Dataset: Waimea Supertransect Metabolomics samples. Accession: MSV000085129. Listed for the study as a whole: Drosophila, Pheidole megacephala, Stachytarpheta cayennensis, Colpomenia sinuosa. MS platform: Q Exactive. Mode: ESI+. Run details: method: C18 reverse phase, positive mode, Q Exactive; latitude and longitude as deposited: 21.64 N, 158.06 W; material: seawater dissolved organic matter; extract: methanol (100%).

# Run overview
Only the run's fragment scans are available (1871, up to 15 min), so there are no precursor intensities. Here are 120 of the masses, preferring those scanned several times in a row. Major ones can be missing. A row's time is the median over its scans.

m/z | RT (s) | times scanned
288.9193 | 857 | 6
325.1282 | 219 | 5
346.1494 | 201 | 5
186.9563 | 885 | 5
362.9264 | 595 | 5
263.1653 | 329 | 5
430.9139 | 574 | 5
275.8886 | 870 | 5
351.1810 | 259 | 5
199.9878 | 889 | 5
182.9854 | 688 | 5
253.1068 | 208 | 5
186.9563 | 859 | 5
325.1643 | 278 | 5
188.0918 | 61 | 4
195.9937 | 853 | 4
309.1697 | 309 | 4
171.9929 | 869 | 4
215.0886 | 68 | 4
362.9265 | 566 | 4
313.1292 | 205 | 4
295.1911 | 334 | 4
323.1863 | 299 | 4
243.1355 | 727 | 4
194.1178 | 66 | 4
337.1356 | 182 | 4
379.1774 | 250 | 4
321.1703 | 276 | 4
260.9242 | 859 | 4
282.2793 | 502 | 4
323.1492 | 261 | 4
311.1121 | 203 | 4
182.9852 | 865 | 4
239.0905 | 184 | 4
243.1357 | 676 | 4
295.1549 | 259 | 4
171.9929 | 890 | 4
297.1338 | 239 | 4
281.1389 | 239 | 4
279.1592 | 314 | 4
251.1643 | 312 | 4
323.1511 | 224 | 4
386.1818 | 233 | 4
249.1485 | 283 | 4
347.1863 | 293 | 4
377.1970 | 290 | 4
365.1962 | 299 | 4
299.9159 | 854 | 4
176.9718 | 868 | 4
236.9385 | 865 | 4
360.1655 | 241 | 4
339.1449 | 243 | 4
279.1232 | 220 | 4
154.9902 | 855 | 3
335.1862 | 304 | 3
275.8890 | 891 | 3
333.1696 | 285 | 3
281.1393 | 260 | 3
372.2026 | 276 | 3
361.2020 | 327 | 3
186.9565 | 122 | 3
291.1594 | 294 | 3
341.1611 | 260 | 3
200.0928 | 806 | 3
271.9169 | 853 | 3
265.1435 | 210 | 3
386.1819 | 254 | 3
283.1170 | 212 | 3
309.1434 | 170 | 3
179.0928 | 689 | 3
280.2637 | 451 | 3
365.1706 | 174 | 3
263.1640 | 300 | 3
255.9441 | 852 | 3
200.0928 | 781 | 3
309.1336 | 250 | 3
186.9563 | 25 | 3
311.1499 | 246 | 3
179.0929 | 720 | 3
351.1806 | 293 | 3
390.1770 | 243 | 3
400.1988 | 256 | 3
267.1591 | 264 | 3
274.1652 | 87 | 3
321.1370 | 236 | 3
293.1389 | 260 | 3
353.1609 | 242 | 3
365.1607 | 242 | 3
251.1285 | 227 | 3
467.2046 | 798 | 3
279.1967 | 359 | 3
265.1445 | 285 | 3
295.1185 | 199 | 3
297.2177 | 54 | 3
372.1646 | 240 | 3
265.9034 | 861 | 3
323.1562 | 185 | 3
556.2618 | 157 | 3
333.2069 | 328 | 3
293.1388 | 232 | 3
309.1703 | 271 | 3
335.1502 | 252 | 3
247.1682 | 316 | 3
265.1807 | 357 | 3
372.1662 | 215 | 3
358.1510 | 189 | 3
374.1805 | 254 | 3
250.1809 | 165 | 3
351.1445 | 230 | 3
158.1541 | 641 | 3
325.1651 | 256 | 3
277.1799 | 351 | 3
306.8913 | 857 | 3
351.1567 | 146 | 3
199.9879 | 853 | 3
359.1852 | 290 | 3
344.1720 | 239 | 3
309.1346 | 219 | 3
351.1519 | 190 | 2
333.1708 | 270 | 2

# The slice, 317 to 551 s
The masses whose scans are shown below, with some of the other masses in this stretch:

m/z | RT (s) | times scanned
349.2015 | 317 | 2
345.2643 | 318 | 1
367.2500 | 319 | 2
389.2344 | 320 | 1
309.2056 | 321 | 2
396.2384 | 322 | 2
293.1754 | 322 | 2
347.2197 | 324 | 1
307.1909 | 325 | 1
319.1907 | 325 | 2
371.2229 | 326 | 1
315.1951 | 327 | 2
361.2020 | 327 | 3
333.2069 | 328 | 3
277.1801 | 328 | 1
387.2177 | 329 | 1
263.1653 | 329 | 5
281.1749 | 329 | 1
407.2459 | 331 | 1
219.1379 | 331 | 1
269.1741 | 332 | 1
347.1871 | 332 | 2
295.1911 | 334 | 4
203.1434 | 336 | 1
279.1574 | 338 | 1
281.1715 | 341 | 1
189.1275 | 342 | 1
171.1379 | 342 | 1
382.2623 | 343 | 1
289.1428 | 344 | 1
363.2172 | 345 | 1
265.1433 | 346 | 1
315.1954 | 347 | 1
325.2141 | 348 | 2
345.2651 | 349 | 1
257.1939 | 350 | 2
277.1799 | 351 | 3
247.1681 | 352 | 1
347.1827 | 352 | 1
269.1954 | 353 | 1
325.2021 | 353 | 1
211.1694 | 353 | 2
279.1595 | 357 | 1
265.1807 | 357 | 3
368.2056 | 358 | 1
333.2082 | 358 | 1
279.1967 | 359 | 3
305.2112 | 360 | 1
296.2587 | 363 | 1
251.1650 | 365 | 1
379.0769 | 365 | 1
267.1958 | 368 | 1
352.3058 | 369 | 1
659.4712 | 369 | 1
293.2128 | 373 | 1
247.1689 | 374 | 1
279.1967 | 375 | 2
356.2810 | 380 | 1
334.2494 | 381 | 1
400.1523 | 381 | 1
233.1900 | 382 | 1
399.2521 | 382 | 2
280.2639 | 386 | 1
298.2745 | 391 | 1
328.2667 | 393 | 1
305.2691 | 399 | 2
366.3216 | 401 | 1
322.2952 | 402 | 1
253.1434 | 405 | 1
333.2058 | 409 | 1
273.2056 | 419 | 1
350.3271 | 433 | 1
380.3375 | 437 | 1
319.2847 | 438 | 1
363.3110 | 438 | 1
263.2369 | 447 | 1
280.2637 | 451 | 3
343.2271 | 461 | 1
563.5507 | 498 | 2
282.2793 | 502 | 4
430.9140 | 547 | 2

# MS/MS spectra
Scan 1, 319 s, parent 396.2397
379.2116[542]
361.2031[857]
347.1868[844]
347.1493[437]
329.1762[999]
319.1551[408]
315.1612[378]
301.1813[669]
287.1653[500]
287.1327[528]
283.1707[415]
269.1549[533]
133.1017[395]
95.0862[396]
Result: C21H34NO6+; most likely C21H30O6 as [M+NH4]+. No structure assigned. Estimated probability 0.94.
Fragment ions:
  m/z 95.0862 C7H11+
  m/z 133.1017 C10H13+
  m/z 269.1549 C18H21O2+
  m/z 283.1707 C19H23O2+
  m/z 287.1653 C18H23O3+
  m/z 301.1813 C19H25O3+
  m/z 315.1612 C19H23O4+
  m/z 319.1551 C18H23O5+
  m/z 329.1762 C20H25O4+
  m/z 347.1868 C20H27O5+
  m/z 361.2031 C21H29O5+
  m/z 379.2116 C21H31O6+

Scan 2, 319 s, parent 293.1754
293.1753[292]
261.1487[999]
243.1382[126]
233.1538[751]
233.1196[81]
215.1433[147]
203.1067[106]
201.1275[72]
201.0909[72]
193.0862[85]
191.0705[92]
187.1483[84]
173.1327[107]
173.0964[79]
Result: Ion formula C17H25O4+; adduct and structure open. Estimated probability 1.00.
Fragment ions:
  m/z 173.0964 C12H13O+
  m/z 173.1327 C13H17+
  m/z 187.1483 C14H19+
  m/z 191.0705 C11H11O3+
  m/z 193.0862 C11H13O3+
  m/z 201.1275 C14H17O+
  m/z 203.1067 C13H15O2+
  m/z 215.1433 C15H19O+
  m/z 233.1538 C15H21O2+
  m/z 243.1382 C16H19O2+
  m/z 261.1487 C16H21O3+
  m/z 293.1753 C17H25O4+ (precursor)

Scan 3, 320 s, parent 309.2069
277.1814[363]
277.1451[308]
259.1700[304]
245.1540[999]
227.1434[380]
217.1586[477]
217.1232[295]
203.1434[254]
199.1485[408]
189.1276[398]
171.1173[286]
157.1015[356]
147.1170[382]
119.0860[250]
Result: Ion formula C18H29O4+; adduct and structure open. Estimated probability 1.00.
Fragment ions:
  m/z 119.0860 C9H11+
  m/z 147.1170 C11H15+
  m/z 157.1015 C12H13+
  m/z 189.1276 C13H17O+
  m/z 199.1485 C15H19+
  m/z 203.1434 C14H19O+
  m/z 217.1586 C15H21O+
  m/z 227.1434 C16H19O+
  m/z 245.1540 C16H21O2+
  m/z 259.1700 C17H23O2+
  m/z 277.1814 C17H25O3+

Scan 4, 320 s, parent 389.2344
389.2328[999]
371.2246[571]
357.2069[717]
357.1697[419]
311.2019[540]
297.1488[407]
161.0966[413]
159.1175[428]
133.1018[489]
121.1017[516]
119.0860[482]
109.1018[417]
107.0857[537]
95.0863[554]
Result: Tentative composition C23H33O5+. This scan alone may not settle the call. Estimated probability 0.72.
Fragment ions:
  m/z 95.0863 C7H11+
  m/z 107.0857 C8H11+
  m/z 109.1018 C8H13+
  m/z 119.0860 C9H11+
  m/z 121.1017 C9H13+
  m/z 133.1018 C10H13+
  m/z 159.1175 C12H15+
  m/z 161.0966 C11H13O+
  m/z 311.2019 C21H27O2+
  m/z 357.2069 C22H29O4+
  m/z 371.2246 C23H31O4+
  m/z 389.2328 C23H33O5+ (precursor)

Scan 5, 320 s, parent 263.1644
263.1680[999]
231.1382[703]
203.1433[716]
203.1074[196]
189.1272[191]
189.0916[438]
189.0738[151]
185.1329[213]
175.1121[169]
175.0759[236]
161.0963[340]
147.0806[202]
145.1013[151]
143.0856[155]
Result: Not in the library, but it fragments like Damsin (C=C1C(=O)OC2C1CCC(C)C1CCC(=O)C12C) offset by +14.0157 = +CH2. That gives C16H22O3 ([M+H]+). The scaffold is a hypothesis.
Fragment ions:
  m/z 143.0856 C11H11+
  m/z 145.1013 C11H13+
  m/z 147.0806 C10H11O+
  m/z 161.0963 C11H13O+
  m/z 175.0759 C11H11O2+
  m/z 175.1121 C12H15O+
  m/z 185.1329 C14H17+
  m/z 189.0916 C12H13O2+
  m/z 189.1272 C13H17O+
  m/z 203.1074 C13H15O2+
  m/z 203.1433 C14H19O+
  m/z 231.1382 C15H19O2+
  m/z 263.1680 C16H23O3+ (precursor)

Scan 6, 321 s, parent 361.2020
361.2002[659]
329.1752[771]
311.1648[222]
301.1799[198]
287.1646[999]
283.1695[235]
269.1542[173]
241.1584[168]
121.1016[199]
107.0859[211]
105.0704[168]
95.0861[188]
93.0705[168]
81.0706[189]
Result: Ion formula C21H29O5+; adduct and structure open. Estimated probability 1.00.
Fragment ions:
  m/z 81.0706 C6H9+
  m/z 93.0705 C7H9+
  m/z 95.0861 C7H11+
  m/z 105.0704 C8H9+
  m/z 107.0859 C8H11+
  m/z 121.1016 C9H13+
  m/z 241.1584 C17H21O+
  m/z 269.1542 C18H21O2+
  m/z 283.1695 C19H23O2+
  m/z 287.1646 C18H23O3+
  m/z 301.1799 C19H25O3+
  m/z 311.1648 C20H23O3+
  m/z 329.1752 C20H25O4+
  m/z 361.2002 C21H29O5+ (precursor)

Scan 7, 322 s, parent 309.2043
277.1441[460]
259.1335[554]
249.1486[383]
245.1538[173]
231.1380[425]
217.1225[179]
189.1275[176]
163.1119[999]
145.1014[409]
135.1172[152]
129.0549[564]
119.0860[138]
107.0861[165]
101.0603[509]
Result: Tentative composition C18H29O4+. This scan alone may not settle the call. Estimated probability 0.72.
Fragment ions:
  m/z 101.0603 C5H9O2+
  m/z 107.0861 C8H11+
  m/z 119.0860 C9H11+
  m/z 129.0549 C6H9O3+
  m/z 135.1172 C10H15+
  m/z 145.1014 C11H13+
  m/z 163.1119 C11H15O+
  m/z 189.1275 C13H17O+
  m/z 231.1380 C15H19O2+
  m/z 245.1538 C16H21O2+
  m/z 249.1486 C15H21O3+

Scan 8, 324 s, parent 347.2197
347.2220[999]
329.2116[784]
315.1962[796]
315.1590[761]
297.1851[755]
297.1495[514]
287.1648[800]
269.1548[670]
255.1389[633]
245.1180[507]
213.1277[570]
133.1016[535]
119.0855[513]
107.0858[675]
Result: Tentative composition C21H31O4+. Estimated probability 0.84.
Fragment ions:
  m/z 107.0858 C8H11+
  m/z 119.0855 C9H11+
  m/z 133.1016 C10H13+
  m/z 213.1277 C15H17O+
  m/z 245.1180 C15H17O3+
  m/z 269.1548 C18H21O2+
  m/z 287.1648 C18H23O3+
  m/z 297.1851 C20H25O2+
  m/z 315.1962 C20H27O3+
  m/z 329.2116 C21H29O3+
  m/z 347.2220 C21H31O4+ (precursor)

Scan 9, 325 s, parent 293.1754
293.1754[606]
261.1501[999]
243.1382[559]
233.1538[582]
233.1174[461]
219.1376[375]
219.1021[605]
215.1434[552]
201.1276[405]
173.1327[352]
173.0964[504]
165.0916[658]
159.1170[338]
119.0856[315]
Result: Ion formula C17H25O4+; adduct and structure open. Estimated probability 0.99.
Fragment ions:
  m/z 119.0856 C9H11+
  m/z 159.1170 C12H15+
  m/z 165.0916 C10H13O2+
  m/z 173.0964 C12H13O+
  m/z 173.1327 C13H17+
  m/z 201.1276 C14H17O+
  m/z 215.1434 C15H19O+
  m/z 219.1021 C13H15O3+
  m/z 219.1376 C14H19O2+
  m/z 233.1174 C14H17O3+
  m/z 233.1538 C15H21O2+
  m/z 243.1382 C16H19O2+
  m/z 261.1501 C16H21O3+
  m/z 293.1754 C17H25O4+ (precursor)

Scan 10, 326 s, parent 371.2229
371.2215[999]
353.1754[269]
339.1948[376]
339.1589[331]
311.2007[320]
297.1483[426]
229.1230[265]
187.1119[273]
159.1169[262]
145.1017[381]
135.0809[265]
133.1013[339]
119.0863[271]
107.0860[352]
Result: Tentative composition C23H31O4+. Estimated probability 0.70.
Fragment ions:
  m/z 107.0860 C8H11+
  m/z 119.0863 C9H11+
  m/z 133.1013 C10H13+
  m/z 135.0809 C9H11O+
  m/z 145.1017 C11H13+
  m/z 159.1169 C12H15+
  m/z 187.1119 C13H15O+
  m/z 229.1230 C15H17O2+
  m/z 297.1483 C19H21O3+
  m/z 311.2007 C21H27O2+
  m/z 371.2215 C23H31O4+ (precursor)

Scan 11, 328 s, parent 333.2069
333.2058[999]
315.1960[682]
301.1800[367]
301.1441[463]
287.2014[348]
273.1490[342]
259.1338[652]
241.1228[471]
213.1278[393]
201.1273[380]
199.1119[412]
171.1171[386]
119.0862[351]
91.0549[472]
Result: Ion formula C20H29O4+; adduct and structure open. Estimated probability 0.99.
Fragment ions:
  m/z 91.0549 C7H7+
  m/z 119.0862 C9H11+
  m/z 171.1171 C13H15+
  m/z 199.1119 C14H15O+
  m/z 201.1273 C14H17O+
  m/z 213.1278 C15H17O+
  m/z 259.1338 C16H19O3+
  m/z 273.1490 C17H21O3+
  m/z 287.2014 C19H27O2+
  m/z 301.1800 C19H25O3+
  m/z 315.1960 C20H27O3+
  m/z 333.2058 C20H29O4+ (precursor)

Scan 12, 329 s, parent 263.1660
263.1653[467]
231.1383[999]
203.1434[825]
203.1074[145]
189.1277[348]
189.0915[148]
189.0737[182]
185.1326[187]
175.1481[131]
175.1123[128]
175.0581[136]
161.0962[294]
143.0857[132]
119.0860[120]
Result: Ion formula C16H23O3+; adduct and structure open. Estimated probability 1.00.
Fragment ions:
  m/z 119.0860 C9H11+
  m/z 143.0857 C11H11+
  m/z 161.0962 C11H13O+
  m/z 175.1123 C12H15O+
  m/z 175.1481 C13H19+
  m/z 185.1326 C14H17+
  m/z 189.0915 C12H13O2+
  m/z 189.1277 C13H17O+
  m/z 203.1074 C13H15O2+
  m/z 203.1434 C14H19O+
  m/z 231.1383 C15H19O2+
  m/z 263.1653 C16H23O3+ (precursor)

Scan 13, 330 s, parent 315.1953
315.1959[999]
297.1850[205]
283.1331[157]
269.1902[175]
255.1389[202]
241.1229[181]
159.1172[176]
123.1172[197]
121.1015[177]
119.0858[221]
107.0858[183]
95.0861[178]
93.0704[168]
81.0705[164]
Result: Ion formula C20H27O3+; adduct and structure open. Estimated probability 1.00.
Fragment ions:
  m/z 81.0705 C6H9+
  m/z 93.0704 C7H9+
  m/z 95.0861 C7H11+
  m/z 107.0858 C8H11+
  m/z 119.0858 C9H11+
  m/z 121.1015 C9H13+
  m/z 123.1172 C9H15+
  m/z 159.1172 C12H15+
  m/z 241.1229 C16H17O2+
  m/z 255.1389 C17H19O2+
  m/z 269.1902 C19H25O+
  m/z 297.1850 C20H25O2+
  m/z 315.1959 C20H27O3+ (precursor)

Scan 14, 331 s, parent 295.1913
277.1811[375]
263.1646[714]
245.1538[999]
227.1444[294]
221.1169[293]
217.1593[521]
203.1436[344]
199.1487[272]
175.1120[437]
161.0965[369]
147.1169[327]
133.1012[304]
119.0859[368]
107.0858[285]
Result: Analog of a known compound (COC(=O)C1=CC(O)C23OOC1CC2(C)CCC3C(C)C); mass difference -1.9793, +CH2 -O. Formula C17H26O4, [M+H]+. The link is tentative.
Fragment ions:
  m/z 107.0858 C8H11+
  m/z 119.0859 C9H11+
  m/z 133.1012 C10H13+
  m/z 147.1169 C11H15+
  m/z 161.0965 C11H13O+
  m/z 175.1120 C12H15O+
  m/z 199.1487 C15H19+
  m/z 203.1436 C14H19O+
  m/z 217.1593 C15H21O+
  m/z 227.1444 C16H19O+
  m/z 245.1538 C16H21O2+
  m/z 263.1646 C16H23O3+
  m/z 277.1811 C17H25O3+

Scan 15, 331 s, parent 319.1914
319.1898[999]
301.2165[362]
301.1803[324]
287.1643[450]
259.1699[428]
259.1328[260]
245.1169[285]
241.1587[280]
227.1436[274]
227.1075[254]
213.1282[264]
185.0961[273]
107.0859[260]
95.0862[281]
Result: Ion formula C19H27O4+; adduct and structure open. Estimated probability 1.00.
Fragment ions:
  m/z 95.0862 C7H11+
  m/z 107.0859 C8H11+
  m/z 185.0961 C13H13O+
  m/z 213.1282 C15H17O+
  m/z 227.1436 C16H19O+
  m/z 241.1587 C17H21O+
  m/z 245.1169 C15H17O3+
  m/z 259.1328 C16H19O3+
  m/z 259.1699 C17H23O2+
  m/z 287.1643 C18H23O3+
  m/z 301.1803 C19H25O3+
  m/z 319.1898 C19H27O4+ (precursor)

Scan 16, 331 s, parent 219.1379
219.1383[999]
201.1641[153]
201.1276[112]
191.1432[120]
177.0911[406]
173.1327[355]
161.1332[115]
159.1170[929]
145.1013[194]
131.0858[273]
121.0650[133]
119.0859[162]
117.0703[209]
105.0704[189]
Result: Ion formula C14H19O2+; adduct and structure open. Estimated probability 1.00.
Fragment ions:
  m/z 105.0704 C8H9+
  m/z 117.0703 C9H9+
  m/z 119.0859 C9H11+
  m/z 121.0650 C8H9O+
  m/z 131.0858 C10H11+
  m/z 145.1013 C11H13+
  m/z 159.1170 C12H15+
  m/z 161.1332 C12H17+
  m/z 173.1327 C13H17+
  m/z 177.0911 C11H13O2+
  m/z 191.1432 C13H19O+
  m/z 201.1276 C14H17O+
  m/z 219.1383 C14H19O2+ (precursor)

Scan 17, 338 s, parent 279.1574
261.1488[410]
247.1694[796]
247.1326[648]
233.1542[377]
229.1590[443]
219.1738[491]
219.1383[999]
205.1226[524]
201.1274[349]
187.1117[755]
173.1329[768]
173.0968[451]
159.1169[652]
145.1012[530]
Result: C16H23O4+; most likely C16H22O4 as [M+H]+. No structure assigned. Estimated probability 0.83.
Fragment ions:
  m/z 145.1012 C11H13+
  m/z 159.1169 C12H15+
  m/z 173.0968 C12H13O+
  m/z 173.1329 C13H17+
  m/z 187.1117 C13H15O+
  m/z 201.1274 C14H17O+
  m/z 205.1226 C13H17O2+
  m/z 219.1383 C14H19O2+
  m/z 233.1542 C15H21O2+
  m/z 247.1326 C15H19O3+
  m/z 261.1488 C16H21O3+

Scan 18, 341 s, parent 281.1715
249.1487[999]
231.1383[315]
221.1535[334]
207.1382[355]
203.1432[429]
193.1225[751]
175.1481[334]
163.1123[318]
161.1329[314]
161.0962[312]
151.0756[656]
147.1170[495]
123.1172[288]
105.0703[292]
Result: Tentative composition C14H26NaO4+. This spectrum alone may not be enough to confirm it. Estimated probability 0.50.
Fragment ions:
  m/z 105.0703 C8H9+
  m/z 123.1172 C9H15+
  m/z 147.1170 C11H15+
  m/z 151.0756 C9H11O2+
  m/z 161.0962 C11H13O+
  m/z 161.1329 C12H17+
  m/z 163.1123 C11H15O+
  m/z 175.1481 C13H19+
  m/z 193.1225 C12H17O2+
  m/z 203.1432 C14H19O+
  m/z 207.1382 C13H19O2+
  m/z 221.1535 C14H21O2+

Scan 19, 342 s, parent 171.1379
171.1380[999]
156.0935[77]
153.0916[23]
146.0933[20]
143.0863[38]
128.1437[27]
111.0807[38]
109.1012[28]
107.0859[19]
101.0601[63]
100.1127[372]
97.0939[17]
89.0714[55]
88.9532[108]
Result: C10H19O2+; most likely C10H18O2 as [M+H]+. No structure assigned.

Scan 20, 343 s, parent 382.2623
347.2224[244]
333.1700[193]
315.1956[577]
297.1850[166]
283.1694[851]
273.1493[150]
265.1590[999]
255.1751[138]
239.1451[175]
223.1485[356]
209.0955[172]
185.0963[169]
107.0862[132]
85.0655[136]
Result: By mass alone: 107.0862 C8H11+, 85.0655 C5H9O+. Formula: undetermined. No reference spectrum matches.

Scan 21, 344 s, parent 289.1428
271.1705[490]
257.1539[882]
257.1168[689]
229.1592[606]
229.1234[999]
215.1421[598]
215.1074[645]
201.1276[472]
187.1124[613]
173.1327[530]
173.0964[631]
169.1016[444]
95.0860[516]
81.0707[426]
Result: Mass differences fit CH4O to 257.1168, C2H4O2 to 229.1234, C2H2O3 to 215.1421. By mass alone: 173.1327 C13H17+, 169.1016 C13H13+, 95.0860 C7H11+, 81.0707 C6H9+. Formula: undetermined. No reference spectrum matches.

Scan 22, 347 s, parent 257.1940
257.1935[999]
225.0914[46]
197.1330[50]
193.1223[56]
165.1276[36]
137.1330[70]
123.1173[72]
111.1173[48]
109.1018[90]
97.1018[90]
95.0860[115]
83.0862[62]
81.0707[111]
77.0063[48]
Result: C15H29OS+; most likely C15H28OS as [M+H]+. No structure assigned. Estimated probability 0.84.
Fragment ions:
  m/z 77.0063 C2H5OS+
  m/z 81.0707 C6H9+
  m/z 83.0862 C6H11+
  m/z 95.0860 C7H11+
  m/z 97.1018 C7H13+
  m/z 109.1018 C8H13+
  m/z 111.1173 C8H15+
  m/z 123.1173 C9H15+
  m/z 137.1330 C10H17+
  m/z 165.1276 C11H17O+
  m/z 257.1935 C15H29OS+ (precursor)

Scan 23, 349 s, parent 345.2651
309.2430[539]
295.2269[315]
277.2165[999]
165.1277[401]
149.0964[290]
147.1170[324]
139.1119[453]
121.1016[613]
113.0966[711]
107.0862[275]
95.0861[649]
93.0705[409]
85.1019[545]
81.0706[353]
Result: A weak lead: FA 18:1;O3 methyl ester, C19H36O5, [M+H]+. Estimated probability 0.54.
Fragment ions:
  m/z 81.0706 C6H9+
  m/z 85.1019 C6H13+
  m/z 93.0705 C7H9+
  m/z 95.0861 C7H11+
  m/z 107.0862 C8H11+
  m/z 113.0966 C7H13O+
  m/z 121.1016 C9H13+
  m/z 139.1119 C9H15O+
  m/z 147.1170 C11H15+
  m/z 149.0964 C10H13O+
  m/z 165.1277 C11H17O+
  m/z 277.2165 C18H29O2+
  m/z 295.2269 C18H31O3+
  m/z 309.2430 C19H33O3+

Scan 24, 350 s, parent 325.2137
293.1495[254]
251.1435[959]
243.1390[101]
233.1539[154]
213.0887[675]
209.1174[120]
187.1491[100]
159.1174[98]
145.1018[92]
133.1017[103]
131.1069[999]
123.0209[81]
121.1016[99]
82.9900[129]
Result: Tentative composition C22H29O2+. Estimated probability 0.74.
Fragment ions:
  m/z 121.1016 C9H13+
  m/z 131.1069 C7H15O2+
  m/z 133.1017 C10H13+
  m/z 145.1018 C11H13+
  m/z 159.1174 C12H15+
  m/z 187.1491 C14H19+
  m/z 233.1539 C15H21O2+
  m/z 243.1390 C16H19O2+
  m/z 251.1435 C18H19O+

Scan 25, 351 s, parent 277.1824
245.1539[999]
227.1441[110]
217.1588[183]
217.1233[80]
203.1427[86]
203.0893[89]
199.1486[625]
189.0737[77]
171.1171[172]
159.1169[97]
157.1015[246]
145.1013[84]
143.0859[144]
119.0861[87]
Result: Tentative composition C17H25O3+. Estimated probability 0.79.
Fragment ions:
  m/z 119.0861 C9H11+
  m/z 143.0859 C11H11+
  m/z 145.1013 C11H13+
  m/z 157.1015 C12H13+
  m/z 159.1169 C12H15+
  m/z 171.1171 C13H15+
  m/z 199.1486 C15H19+
  m/z 217.1233 C14H17O2+
  m/z 217.1588 C15H21O+
  m/z 227.1441 C16H19O+
  m/z 245.1539 C16H21O2+

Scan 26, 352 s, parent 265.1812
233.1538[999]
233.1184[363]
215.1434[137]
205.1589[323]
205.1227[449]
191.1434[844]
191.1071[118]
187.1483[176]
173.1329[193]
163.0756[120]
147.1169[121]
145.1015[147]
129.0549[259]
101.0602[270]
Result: C16H25O3+; most likely C16H24O3 as [M+H]+. No structure assigned. Estimated probability 0.86.
Fragment ions:
  m/z 101.0602 C5H9O2+
  m/z 129.0549 C6H9O3+
  m/z 145.1015 C11H13+
  m/z 147.1169 C11H15+
  m/z 163.0756 C10H11O2+
  m/z 173.1329 C13H17+
  m/z 187.1483 C14H19+
  m/z 191.1071 C12H15O2+
  m/z 191.1434 C13H19O+
  m/z 205.1227 C13H17O2+
  m/z 205.1589 C14H21O+
  m/z 215.1434 C15H19O+
  m/z 233.1538 C15H21O2+

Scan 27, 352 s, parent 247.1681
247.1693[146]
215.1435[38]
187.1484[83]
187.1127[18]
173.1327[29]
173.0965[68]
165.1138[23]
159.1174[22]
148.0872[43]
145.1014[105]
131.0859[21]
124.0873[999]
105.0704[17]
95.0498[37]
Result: Ion formula C16H23O2+; adduct and structure open.

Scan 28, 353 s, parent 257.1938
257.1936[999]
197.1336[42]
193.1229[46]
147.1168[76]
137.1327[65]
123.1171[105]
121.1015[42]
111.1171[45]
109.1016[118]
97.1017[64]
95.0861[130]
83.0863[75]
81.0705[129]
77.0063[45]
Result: C15H29OS+; most likely C15H28OS as [M+H]+. No structure assigned. Estimated probability 0.85.
Fragment ions:
  m/z 77.0063 C2H5OS+
  m/z 81.0705 C6H9+
  m/z 83.0863 C6H11+
  m/z 95.0861 C7H11+
  m/z 97.1017 C7H13+
  m/z 109.1016 C8H13+
  m/z 111.1171 C8H15+
  m/z 121.1015 C9H13+
  m/z 123.1171 C9H15+
  m/z 137.1327 C10H17+
  m/z 257.1936 C15H29OS+ (precursor)

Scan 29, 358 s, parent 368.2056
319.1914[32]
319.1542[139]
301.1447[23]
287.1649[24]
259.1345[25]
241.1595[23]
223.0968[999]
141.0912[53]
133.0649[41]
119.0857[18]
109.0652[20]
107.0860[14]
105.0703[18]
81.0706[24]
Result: Formula candidates: C19H30NO6+, score 0.59. Assuming C19H30NO6+: fragments: 319.1542 C18H23O5+, 223.0968 C12H15O4+, 141.0912 C8H13O2+, 133.0649 C9H9O+. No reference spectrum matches.

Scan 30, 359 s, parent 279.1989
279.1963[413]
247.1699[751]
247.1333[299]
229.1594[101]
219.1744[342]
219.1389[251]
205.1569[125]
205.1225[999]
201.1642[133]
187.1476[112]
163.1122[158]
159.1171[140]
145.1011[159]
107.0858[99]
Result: Formula: undetermined. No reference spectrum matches.

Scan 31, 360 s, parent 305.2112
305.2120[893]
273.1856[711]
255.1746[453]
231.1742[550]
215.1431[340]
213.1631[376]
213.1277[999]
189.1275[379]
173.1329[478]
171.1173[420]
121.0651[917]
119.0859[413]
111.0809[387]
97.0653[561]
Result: C19H29O3+; most likely C19H28O3 as [M+H]+. No structure assigned. Estimated probability 0.87.
Fragment ions:
  m/z 97.0653 C6H9O+
  m/z 111.0809 C7H11O+
  m/z 119.0859 C9H11+
  m/z 121.0651 C8H9O+
  m/z 171.1173 C13H15+
  m/z 173.1329 C13H17+
  m/z 189.1275 C13H17O+
  m/z 215.1431 C15H19O+
  m/z 231.1742 C16H23O+
  m/z 255.1746 C18H23O+
  m/z 273.1856 C18H25O2+
  m/z 305.2120 C19H29O3+ (precursor)

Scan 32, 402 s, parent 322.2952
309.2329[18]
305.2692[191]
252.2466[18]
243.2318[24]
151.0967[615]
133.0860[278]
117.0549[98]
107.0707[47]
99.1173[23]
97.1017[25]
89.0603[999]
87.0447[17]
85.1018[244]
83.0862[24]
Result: [M+NH4]+ of C17H36O4; a weak lead is 2-[2-(2-undecoxyethoxy)ethoxy]ethanol, CCCCCCCCCCCOCCOCCOCCO or something close to it. Estimated probability 0.69. Class: Organooxygen compounds.
Fragment ions:
  m/z 85.1018 C6H13+
  m/z 107.0707 C4H11O3+
  m/z 117.0549 C5H9O3+
  m/z 151.0967 C6H15O4+
  m/z 305.2692 C17H37O4+

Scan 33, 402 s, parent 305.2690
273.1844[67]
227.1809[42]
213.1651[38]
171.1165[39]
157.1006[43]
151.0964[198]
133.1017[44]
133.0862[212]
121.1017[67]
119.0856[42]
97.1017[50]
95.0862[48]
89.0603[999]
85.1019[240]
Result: Appears at about the same time as scan 32, and together they fit one molecule, C17H36O4, as [M+NH4]+ there and [M+H]+ here. [M+H]+ of C17H36O4; a weak lead is 2-[2-(2-undecoxyethoxy)ethoxy]ethanol, CCCCCCCCCCCOCCOCCOCCO or something close to it. Estimated probability 0.69. Class: Organooxygen compounds.
Fragment ions:
  m/z 85.1019 C6H13+
  m/z 95.0862 C7H11+
  m/z 97.1017 C7H13+
  m/z 119.0856 C9H11+
  m/z 121.1017 C9H13+
  m/z 133.1017 C10H13+
  m/z 151.0964 C6H15O4+

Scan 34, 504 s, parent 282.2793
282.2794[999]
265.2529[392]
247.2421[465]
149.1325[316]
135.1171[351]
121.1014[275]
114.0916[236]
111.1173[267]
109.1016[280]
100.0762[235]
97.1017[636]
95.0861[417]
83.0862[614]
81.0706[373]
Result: A weak lead: FA 18:1 amide, C18H35NO, [M+H]+. Estimated probability 0.52.
Fragment ions:
  m/z 81.0706 C6H9+
  m/z 83.0862 C6H11+
  m/z 95.0861 C7H11+
  m/z 97.1017 C7H13+
  m/z 100.0762 C5H10NO+
  m/z 109.1016 C8H13+
  m/z 111.1173 C8H15+
  m/z 114.0916 C6H12NO+
  m/z 121.1014 C9H13+
  m/z 135.1171 C10H15+
  m/z 149.1325 C11H17+
  m/z 247.2421 C18H31+
  m/z 265.2529 C18H33O+
  m/z 282.2794 C18H36NO+ (precursor)

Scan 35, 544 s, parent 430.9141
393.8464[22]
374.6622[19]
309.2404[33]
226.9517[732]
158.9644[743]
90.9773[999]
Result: Likely salt cluster ion. Estimated probability 0.84.

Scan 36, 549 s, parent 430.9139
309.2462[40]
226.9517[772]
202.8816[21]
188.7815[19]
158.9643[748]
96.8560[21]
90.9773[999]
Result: Likely salt cluster ion. Estimated probability 0.84.

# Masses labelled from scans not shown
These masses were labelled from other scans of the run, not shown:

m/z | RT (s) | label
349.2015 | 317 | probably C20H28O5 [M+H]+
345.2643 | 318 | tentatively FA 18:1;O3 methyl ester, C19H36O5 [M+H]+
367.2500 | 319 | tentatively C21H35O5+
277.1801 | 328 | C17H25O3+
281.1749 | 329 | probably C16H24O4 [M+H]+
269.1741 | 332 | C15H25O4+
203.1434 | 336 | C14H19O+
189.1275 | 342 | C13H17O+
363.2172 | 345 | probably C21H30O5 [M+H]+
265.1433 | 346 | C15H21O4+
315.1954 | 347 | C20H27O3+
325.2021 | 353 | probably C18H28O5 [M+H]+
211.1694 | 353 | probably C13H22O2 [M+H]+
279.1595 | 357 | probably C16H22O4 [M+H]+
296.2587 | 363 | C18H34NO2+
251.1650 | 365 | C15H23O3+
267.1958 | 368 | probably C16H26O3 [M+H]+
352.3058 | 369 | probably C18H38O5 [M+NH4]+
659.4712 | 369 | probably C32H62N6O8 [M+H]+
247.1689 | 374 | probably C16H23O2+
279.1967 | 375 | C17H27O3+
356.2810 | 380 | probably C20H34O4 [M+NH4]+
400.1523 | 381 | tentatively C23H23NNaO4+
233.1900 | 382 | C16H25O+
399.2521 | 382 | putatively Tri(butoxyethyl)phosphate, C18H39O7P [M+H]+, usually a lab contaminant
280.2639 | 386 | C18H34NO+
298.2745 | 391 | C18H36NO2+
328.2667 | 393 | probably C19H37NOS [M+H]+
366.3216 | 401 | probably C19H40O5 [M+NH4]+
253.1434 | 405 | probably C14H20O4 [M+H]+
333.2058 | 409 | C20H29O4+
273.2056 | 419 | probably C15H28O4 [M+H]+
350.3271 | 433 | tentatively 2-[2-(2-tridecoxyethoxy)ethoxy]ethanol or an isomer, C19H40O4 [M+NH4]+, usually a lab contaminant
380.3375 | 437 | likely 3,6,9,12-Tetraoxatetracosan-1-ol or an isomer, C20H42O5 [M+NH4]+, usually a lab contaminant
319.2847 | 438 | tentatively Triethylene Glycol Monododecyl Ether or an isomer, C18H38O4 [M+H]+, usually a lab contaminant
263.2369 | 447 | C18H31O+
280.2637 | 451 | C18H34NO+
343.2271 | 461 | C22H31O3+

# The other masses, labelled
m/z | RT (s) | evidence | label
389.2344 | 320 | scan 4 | tentatively C23H33O5+
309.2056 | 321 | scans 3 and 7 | C18H29O4+
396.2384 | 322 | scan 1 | probably C21H30O6 [M+NH4]+
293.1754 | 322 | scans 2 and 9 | C17H25O4+
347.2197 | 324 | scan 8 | tentatively C21H31O4+
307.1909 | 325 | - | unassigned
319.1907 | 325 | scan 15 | C19H27O4+
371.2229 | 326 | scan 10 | tentatively C23H31O4+
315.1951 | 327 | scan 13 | C20H27O3+
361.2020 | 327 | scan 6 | C21H29O5+
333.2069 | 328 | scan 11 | C20H29O4+
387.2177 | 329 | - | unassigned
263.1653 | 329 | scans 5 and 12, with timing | probably [M+H-H2O]+ of the molecule that gives 281.1749 (C16H24O4)
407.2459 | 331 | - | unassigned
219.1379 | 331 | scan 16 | C14H19O2+
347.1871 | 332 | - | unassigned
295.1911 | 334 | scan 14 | probably C17H26O4 [M+H]+
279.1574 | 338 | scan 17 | probably C16H22O4 [M+H]+
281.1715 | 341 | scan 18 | tentatively C14H26NaO4+
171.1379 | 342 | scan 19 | probably C10H18O2 [M+H]+
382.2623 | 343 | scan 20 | unassigned
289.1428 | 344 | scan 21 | unassigned
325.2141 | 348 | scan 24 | tentatively C22H29O2+
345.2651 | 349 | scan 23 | tentatively FA 18:1;O3 methyl ester, C19H36O5 [M+H]+
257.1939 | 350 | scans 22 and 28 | probably C15H28OS [M+H]+
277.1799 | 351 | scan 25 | tentatively C17H25O3+
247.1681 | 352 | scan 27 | probably C16H23O2+
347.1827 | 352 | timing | probably [M+Na]+ of the molecule that gives 325.2021 (C18H28O5)
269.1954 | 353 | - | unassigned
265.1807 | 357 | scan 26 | probably C16H24O3 [M+H]+
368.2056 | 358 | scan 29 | unassigned
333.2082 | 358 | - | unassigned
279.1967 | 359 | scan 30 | unassigned
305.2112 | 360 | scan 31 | probably C19H28O3 [M+H]+
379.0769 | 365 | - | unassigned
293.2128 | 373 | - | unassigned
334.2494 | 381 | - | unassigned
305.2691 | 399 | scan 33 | tentatively 2-[2-(2-undecoxyethoxy)ethoxy]ethanol or an isomer, C17H36O4 [M+H]+, usually a lab contaminant
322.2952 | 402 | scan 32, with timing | probably [M+NH4]+ of the molecule that gives 305.2691 (tentatively 2-[2-(2-undecoxyethoxy)ethoxy]ethanol or an isomer), usually a lab contaminant
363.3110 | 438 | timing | probably [M+H]+ of the molecule that gives 380.3375 (likely 3,6,9,12-Tetraoxatetracosan-1-ol or an isomer), usually a lab contaminant
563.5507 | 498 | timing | probably [2M+H]+ of the molecule that gives 282.2793 (tentatively FA 18:1 amide), usually a lab contaminant
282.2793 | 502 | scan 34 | tentatively FA 18:1 amide, C18H35NO [M+H]+, usually a lab contaminant
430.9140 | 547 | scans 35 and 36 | probably a salt cluster ion

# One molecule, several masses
- At 329 s, 2 masses probably come from one molecule, C16H24O4: 281.1749 [M+H]+ and 263.1653 [M+H-H2O]+.
- At 353 s, 2 masses probably come from one molecule, C18H28O5: 325.2021 [M+H]+ and 347.1827 [M+Na]+.
- At 399 s, 2 masses probably come from one molecule, tentatively 2-[2-(2-undecoxyethoxy)ethoxy]ethanol or an isomer (C17H36O4), usually a lab contaminant: 305.2691 [M+H]+ and 322.2952 [M+NH4]+.
- At 437 s, 2 masses probably come from one molecule, likely 3,6,9,12-Tetraoxatetracosan-1-ol or an isomer (C20H42O5), usually a lab contaminant: 380.3375 [M+NH4]+ and 363.3110 [M+H]+.
- At 502 s, 2 masses probably come from one molecule, tentatively FA 18:1 amide (C18H35NO), usually a lab contaminant: 282.2793 [M+H]+ and 563.5507 [2M+H]+.